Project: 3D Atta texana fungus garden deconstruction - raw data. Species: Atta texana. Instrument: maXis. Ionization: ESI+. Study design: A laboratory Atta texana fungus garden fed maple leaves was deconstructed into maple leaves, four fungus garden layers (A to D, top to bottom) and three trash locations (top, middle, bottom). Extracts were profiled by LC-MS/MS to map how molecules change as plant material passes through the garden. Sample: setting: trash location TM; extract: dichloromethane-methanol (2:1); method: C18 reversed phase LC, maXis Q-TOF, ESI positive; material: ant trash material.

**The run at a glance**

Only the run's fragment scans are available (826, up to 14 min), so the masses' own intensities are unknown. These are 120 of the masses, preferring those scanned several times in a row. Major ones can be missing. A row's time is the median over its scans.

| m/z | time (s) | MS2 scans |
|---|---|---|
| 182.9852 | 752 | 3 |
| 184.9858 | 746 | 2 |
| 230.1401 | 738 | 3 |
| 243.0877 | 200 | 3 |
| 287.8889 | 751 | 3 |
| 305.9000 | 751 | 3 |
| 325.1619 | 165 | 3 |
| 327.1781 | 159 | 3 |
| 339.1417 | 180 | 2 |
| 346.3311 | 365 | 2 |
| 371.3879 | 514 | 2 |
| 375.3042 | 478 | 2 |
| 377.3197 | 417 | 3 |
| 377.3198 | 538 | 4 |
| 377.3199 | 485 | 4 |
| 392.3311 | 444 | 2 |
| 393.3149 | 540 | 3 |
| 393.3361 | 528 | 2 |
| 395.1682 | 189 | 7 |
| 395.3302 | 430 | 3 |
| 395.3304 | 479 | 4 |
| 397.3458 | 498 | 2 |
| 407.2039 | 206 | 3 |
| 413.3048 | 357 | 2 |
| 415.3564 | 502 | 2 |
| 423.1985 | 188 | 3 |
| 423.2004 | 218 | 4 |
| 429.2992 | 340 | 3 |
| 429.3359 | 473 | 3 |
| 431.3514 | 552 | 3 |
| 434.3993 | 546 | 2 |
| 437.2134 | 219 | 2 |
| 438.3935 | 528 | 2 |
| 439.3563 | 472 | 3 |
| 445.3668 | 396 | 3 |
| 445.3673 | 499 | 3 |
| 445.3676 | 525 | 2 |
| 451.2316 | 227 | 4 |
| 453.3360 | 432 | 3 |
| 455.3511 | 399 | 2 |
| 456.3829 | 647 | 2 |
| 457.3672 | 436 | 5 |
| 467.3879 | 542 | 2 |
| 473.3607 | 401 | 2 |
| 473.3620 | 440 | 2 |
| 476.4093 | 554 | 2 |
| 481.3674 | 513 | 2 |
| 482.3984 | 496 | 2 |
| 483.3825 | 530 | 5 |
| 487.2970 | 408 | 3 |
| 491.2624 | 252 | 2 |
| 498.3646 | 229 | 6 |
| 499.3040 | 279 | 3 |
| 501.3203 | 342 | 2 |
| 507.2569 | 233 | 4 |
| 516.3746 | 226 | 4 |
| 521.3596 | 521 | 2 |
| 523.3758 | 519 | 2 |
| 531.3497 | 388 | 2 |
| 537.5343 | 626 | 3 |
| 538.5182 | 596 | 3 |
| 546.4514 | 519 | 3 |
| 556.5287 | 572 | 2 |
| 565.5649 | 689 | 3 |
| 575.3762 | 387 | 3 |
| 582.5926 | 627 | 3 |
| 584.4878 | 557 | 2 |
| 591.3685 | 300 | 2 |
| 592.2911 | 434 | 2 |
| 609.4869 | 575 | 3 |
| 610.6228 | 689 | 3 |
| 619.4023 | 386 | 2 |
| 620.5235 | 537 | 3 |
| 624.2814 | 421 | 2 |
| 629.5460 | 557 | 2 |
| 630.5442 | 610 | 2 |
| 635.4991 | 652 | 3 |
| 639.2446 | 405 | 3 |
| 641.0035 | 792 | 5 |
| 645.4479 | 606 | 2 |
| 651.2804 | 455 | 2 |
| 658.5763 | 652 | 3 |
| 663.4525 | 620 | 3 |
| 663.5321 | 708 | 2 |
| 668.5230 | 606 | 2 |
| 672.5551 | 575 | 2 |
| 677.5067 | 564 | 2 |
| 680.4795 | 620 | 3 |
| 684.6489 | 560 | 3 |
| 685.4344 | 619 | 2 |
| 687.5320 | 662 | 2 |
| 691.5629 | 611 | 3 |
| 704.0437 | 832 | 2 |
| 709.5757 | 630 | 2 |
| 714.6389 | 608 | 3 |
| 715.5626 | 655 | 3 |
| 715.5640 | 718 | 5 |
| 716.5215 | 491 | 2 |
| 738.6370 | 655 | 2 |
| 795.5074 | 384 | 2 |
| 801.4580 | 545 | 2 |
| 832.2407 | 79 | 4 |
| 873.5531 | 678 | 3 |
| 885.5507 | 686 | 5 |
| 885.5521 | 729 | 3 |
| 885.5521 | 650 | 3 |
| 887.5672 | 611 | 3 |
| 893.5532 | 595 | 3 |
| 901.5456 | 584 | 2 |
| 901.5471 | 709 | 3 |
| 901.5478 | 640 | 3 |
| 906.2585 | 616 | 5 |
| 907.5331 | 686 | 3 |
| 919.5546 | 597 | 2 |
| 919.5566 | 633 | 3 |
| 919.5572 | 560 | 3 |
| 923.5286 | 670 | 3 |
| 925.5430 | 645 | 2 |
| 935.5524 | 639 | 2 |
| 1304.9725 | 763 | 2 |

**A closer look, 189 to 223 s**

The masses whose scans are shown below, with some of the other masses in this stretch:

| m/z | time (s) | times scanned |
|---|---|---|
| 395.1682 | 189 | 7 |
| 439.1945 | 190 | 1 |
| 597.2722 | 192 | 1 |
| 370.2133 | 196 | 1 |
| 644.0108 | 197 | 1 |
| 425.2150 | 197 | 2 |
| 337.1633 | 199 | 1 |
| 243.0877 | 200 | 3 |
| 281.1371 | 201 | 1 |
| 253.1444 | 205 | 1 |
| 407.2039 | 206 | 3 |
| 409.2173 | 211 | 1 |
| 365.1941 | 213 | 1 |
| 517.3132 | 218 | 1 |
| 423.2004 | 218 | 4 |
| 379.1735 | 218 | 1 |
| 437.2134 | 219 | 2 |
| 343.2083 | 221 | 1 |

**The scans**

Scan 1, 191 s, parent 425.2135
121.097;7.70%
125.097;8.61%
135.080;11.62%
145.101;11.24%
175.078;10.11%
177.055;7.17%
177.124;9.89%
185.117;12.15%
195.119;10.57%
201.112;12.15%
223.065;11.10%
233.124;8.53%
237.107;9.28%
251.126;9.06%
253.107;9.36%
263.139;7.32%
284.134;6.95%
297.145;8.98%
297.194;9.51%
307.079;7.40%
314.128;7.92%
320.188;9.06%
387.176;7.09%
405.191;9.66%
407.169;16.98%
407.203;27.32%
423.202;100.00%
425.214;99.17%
Precursor loses H2O to 407.203. Low-mass fragments fit 145.101 C11H13+, 125.097 C8H13O+, 121.097 C4H13N2O2+. No formula scored well. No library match.

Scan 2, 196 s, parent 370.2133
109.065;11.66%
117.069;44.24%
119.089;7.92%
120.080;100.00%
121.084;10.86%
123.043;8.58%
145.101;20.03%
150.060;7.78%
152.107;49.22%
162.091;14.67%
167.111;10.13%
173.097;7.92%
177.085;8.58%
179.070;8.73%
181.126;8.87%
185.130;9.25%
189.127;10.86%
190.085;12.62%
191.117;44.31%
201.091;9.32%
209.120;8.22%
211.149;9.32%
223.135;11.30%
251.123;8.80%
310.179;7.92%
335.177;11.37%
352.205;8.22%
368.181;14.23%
Likely formula C21H27N3O3 ([M+H]+, ion C21H28N3O3+). This scan alone may not settle the call. Estimated probability 0.76.
Annotated peaks: m/z 335.177 C21H23N2O2+ (H2O + NH3 lost) | m/z 310.179 C20H24NO2+ (CH4N2O lost) | m/z 223.135 C16H17N+• | m/z 211.149 C16H19+ | m/z 201.091 C13H13O2+ | m/z 191.117 C11H15N2O+ | m/z 190.085 C11H12NO2+ | m/z 189.127 C13H17O+ | m/z 179.070 C10H11O3+ | m/z 173.097 C12H13O+ | m/z 162.091 C10H12NO+ | m/z 152.107 C9H14NO+ | m/z 145.101 C11H13+ | m/z 123.043 C7H7O2+ | m/z 120.080 C8H10N+ | m/z 117.069 C9H9+ | m/z 109.065 C7H9O+

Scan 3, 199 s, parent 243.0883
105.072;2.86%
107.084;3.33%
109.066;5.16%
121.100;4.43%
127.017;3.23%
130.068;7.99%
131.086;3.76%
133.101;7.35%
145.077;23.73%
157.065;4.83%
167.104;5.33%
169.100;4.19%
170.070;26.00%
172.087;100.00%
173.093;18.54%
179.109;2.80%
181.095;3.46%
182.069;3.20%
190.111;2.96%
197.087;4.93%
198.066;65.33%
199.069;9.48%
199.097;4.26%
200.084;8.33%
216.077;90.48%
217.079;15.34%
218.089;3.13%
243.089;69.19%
lumichrome, C12H10N4O2, [M+H]+, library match (level 2). SMILES Cc1cc2nc3[nH]c(=O)[nH]c(=O)c3nc2cc1C. Compound class: Organoheterocyclic compounds > Pteridines and derivatives.
Annotated peaks: m/z 243.089 C12H11N4O2+ precursor | m/z 216.077 C11H10N3O2+ (HCN lost) | m/z 199.097 C11H11N4+ (CO2 lost) | m/z 198.066 C11H8N3O+ (CH3NO lost) | m/z 172.087 C10H10N3+ (C2HNO2 lost) | m/z 170.070 C10H8N3+ (C2H3NO2 lost)

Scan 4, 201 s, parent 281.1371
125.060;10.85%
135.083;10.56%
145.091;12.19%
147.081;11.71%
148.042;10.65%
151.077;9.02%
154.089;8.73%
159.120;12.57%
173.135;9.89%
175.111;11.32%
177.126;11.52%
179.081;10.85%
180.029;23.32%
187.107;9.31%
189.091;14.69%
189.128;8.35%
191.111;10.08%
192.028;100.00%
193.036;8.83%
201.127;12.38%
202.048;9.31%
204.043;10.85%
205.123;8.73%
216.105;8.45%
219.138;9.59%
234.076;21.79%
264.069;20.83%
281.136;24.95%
Ion formula probably C15H21O5+. This scan alone may not settle the call. Much of the strong signal is not assigned to this ion.

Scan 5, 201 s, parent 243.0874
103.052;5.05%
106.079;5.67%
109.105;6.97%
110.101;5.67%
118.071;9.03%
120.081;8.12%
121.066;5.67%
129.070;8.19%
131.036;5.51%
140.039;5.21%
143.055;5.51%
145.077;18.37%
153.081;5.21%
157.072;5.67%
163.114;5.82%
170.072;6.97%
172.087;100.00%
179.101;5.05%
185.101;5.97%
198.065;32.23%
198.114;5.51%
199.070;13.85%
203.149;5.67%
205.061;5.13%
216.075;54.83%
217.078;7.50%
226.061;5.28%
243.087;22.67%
Tentatively lumichrome, Cc1cc2nc3[nH]c(=O)[nH]c(=O)c3nc2cc1C (C12H10N4O2, [M+H]+). Estimated probability 0.59. Likely class: Pteridines and derivatives.
Candidates for C12H10N4O2 [M+H]+, with the chance of each: 0.59 lumichrome, Cc1cc2nc3[nH]c(=O)[nH]c(=O)c3nc2cc1C | 0.03 9,10-dimethylbenzo[g]pteridine-2,4-dione, Cc1cccc2nc3c(=O)[nH]c(=O)nc-3n(C)c12 | 0.38 none of these
Annotated peaks: m/z 243.087 C12H11N4O2+ precursor | m/z 226.061 C12H8N3O2+ (NH3 lost) | m/z 198.065 C11H8N3O+ (CH3NO lost) | m/z 172.087 C10H10N3+ (C2HNO2 lost) | m/z 145.077 C9H9N2+ (C3H2N2O2 lost) | m/z 129.070 C10H9+

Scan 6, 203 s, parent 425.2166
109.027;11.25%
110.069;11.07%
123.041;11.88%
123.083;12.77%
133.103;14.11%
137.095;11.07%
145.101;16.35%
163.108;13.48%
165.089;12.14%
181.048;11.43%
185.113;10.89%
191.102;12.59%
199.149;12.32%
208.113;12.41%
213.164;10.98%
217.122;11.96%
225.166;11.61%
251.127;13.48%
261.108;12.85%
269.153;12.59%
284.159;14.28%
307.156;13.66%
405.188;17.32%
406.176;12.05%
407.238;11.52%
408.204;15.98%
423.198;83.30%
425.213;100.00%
Low-mass fragments fit 145.101 C11H13+. No formula scored well. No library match.

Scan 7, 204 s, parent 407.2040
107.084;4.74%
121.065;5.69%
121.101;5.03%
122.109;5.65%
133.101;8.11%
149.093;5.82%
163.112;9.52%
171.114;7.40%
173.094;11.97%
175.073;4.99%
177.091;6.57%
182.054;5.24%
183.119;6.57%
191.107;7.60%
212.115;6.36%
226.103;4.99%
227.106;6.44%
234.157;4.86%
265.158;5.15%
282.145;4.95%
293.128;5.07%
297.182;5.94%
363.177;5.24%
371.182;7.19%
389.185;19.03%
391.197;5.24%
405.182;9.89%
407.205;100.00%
Ion formula probably C20H32NaO7+. This scan alone may not settle the call. Estimated probability 0.82.
Annotated peaks: m/z 407.205 C20H32NaO7+ precursor | m/z 363.177 C18H28NaO6+ (C2H4O lost) | m/z 297.182 C18H26NaO2+ | m/z 265.158 C19H21O+ | m/z 191.107 C12H15O2+ | m/z 177.091 C11H13O2+ | m/z 175.073 C9H12NaO2+ | m/z 173.094 C10H14NaO+ | m/z 163.112 C11H15O+ | m/z 149.093 C8H14NaO+ | m/z 133.101 C10H13+ | m/z 121.101 C9H13+ | m/z 121.065 C8H9O+

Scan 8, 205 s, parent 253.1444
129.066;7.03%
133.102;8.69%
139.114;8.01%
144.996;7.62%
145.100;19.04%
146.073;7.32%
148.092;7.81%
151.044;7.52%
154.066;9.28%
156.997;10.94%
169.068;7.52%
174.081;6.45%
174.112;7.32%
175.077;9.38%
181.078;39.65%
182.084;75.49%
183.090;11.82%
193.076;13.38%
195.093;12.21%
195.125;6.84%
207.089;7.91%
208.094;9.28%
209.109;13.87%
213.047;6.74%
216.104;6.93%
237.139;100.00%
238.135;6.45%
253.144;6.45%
Low-mass fragments fit 145.100 C11H13+. No formula scored well. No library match.

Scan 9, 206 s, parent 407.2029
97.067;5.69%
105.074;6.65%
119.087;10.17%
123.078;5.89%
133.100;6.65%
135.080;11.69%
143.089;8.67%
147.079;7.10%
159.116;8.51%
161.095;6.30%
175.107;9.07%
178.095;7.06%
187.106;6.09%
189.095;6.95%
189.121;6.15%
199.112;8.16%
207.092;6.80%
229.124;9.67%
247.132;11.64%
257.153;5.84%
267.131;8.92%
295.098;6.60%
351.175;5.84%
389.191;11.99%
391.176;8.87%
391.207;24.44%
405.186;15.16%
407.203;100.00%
Ion formula probably C20H32NaO7+.

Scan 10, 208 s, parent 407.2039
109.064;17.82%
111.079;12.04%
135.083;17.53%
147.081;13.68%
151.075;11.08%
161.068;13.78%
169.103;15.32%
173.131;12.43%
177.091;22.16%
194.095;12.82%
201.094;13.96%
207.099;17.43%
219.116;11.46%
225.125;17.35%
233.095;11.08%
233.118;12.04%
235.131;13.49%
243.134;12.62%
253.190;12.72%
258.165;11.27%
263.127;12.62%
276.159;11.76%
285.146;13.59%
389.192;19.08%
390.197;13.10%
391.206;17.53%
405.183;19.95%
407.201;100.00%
Ion formula probably C20H32NaO7+.

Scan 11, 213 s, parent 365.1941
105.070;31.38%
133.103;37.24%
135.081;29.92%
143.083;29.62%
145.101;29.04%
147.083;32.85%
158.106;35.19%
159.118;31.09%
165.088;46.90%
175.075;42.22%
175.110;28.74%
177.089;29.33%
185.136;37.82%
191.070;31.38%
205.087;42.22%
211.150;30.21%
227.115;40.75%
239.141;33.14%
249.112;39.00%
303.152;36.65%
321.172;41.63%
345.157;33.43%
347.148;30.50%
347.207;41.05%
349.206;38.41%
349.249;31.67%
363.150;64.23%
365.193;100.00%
Ion formula probably C20H29O6+. This scan alone may not settle the call.

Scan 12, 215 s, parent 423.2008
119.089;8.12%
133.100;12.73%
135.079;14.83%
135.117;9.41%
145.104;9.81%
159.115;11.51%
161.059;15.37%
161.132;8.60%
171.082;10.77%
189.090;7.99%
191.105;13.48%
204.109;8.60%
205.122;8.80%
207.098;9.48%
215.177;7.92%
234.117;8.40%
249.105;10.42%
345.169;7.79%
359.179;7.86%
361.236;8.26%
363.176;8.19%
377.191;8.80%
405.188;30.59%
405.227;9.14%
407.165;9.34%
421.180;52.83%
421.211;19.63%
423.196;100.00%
Low-mass fragments fit 161.132 C12H17+, 135.117 C10H15+, 133.100 C10H13+. No formula scored well. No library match.

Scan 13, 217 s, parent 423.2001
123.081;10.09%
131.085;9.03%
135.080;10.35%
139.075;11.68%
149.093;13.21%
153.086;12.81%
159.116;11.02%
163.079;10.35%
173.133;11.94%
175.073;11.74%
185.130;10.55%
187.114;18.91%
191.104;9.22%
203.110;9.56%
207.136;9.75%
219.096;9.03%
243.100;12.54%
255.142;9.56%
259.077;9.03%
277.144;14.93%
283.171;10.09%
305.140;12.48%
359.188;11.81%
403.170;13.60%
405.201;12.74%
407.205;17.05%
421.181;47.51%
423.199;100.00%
Ion formula probably C20H32NaO8+. This scan alone may not settle the call.

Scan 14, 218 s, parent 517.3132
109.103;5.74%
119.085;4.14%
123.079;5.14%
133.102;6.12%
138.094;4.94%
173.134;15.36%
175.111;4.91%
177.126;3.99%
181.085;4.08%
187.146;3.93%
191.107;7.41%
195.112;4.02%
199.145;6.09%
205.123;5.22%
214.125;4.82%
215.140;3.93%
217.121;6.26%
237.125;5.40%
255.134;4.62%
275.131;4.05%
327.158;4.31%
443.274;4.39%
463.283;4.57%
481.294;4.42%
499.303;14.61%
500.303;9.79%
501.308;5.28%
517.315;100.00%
Composition C30H45O7+; not identified further. This scan alone may not settle the call.

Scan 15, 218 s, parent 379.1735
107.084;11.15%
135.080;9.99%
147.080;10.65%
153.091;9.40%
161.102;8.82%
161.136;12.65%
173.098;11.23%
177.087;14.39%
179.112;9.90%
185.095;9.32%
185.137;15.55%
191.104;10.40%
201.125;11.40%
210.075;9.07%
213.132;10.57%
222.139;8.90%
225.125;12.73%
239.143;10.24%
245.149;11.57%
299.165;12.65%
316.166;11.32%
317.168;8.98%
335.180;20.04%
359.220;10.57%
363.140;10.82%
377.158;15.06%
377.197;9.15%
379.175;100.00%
Ion formula probably C20H27O7+. This scan alone may not settle the call.

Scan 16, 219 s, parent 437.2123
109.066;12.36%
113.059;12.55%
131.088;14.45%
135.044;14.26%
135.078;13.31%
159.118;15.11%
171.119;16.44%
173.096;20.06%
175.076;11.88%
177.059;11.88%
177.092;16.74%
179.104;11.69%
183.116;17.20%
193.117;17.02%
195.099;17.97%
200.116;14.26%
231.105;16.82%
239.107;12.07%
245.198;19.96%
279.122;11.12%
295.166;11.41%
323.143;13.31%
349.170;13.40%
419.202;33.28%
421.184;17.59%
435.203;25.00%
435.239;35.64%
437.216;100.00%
Ion formula probably C21H34NaO8+. This scan alone may not settle the call.

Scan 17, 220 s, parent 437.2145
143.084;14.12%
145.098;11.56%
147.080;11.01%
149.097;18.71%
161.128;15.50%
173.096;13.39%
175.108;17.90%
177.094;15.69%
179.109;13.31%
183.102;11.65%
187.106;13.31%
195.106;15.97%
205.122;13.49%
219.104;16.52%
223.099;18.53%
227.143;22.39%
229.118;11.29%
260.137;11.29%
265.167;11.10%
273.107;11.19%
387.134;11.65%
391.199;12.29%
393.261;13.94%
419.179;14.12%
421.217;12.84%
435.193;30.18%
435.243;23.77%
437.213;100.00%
Ion formula probably C21H34NaO8+. This scan alone may not settle the call.

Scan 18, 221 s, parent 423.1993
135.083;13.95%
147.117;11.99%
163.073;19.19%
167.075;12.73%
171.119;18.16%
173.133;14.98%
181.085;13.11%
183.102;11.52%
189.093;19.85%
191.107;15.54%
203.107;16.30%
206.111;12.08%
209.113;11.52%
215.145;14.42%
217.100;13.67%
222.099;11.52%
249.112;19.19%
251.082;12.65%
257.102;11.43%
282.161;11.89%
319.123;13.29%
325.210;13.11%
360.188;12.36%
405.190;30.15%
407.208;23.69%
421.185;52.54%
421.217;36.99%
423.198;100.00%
Precursor loses H2O to 405.190. Low-mass fragments fit 173.133 C13H17+, 147.117 C11H15+. No formula scored well. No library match.

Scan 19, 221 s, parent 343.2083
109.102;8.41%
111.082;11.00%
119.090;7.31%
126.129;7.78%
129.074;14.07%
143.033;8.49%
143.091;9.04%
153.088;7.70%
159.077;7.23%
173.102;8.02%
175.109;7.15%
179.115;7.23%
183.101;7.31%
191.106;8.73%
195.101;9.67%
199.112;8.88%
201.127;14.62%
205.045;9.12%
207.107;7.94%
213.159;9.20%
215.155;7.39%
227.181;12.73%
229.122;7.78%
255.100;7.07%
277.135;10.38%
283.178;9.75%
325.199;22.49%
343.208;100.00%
Ion formula probably C16H32NaO6+. This scan alone may not settle the call.

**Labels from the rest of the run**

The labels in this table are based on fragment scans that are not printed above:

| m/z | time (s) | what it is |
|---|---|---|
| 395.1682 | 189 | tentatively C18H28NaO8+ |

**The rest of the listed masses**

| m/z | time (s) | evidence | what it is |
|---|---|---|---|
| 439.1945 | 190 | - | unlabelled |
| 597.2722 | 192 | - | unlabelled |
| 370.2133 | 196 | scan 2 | probably C21H27N3O3 [M+H]+ |
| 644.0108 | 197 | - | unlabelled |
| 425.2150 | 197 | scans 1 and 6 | unlabelled |
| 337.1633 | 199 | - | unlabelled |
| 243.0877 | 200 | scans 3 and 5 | putatively lumichrome, C12H10N4O2 [M+H]+ |
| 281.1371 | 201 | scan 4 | tentatively C15H21O5+ (the spectrum may be mixed) |
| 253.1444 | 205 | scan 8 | unlabelled |
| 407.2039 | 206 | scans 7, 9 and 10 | tentatively C20H32NaO7+ |
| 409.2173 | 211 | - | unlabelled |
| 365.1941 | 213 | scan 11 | tentatively C20H29O6+ |
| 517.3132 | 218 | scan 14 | probably C30H45O7+ |
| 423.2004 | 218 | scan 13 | tentatively C20H32NaO8+ |
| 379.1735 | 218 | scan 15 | tentatively C20H27O7+ |
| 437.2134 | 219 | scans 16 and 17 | tentatively C21H34NaO8+ |
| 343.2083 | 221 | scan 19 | tentatively C16H32NaO6+ |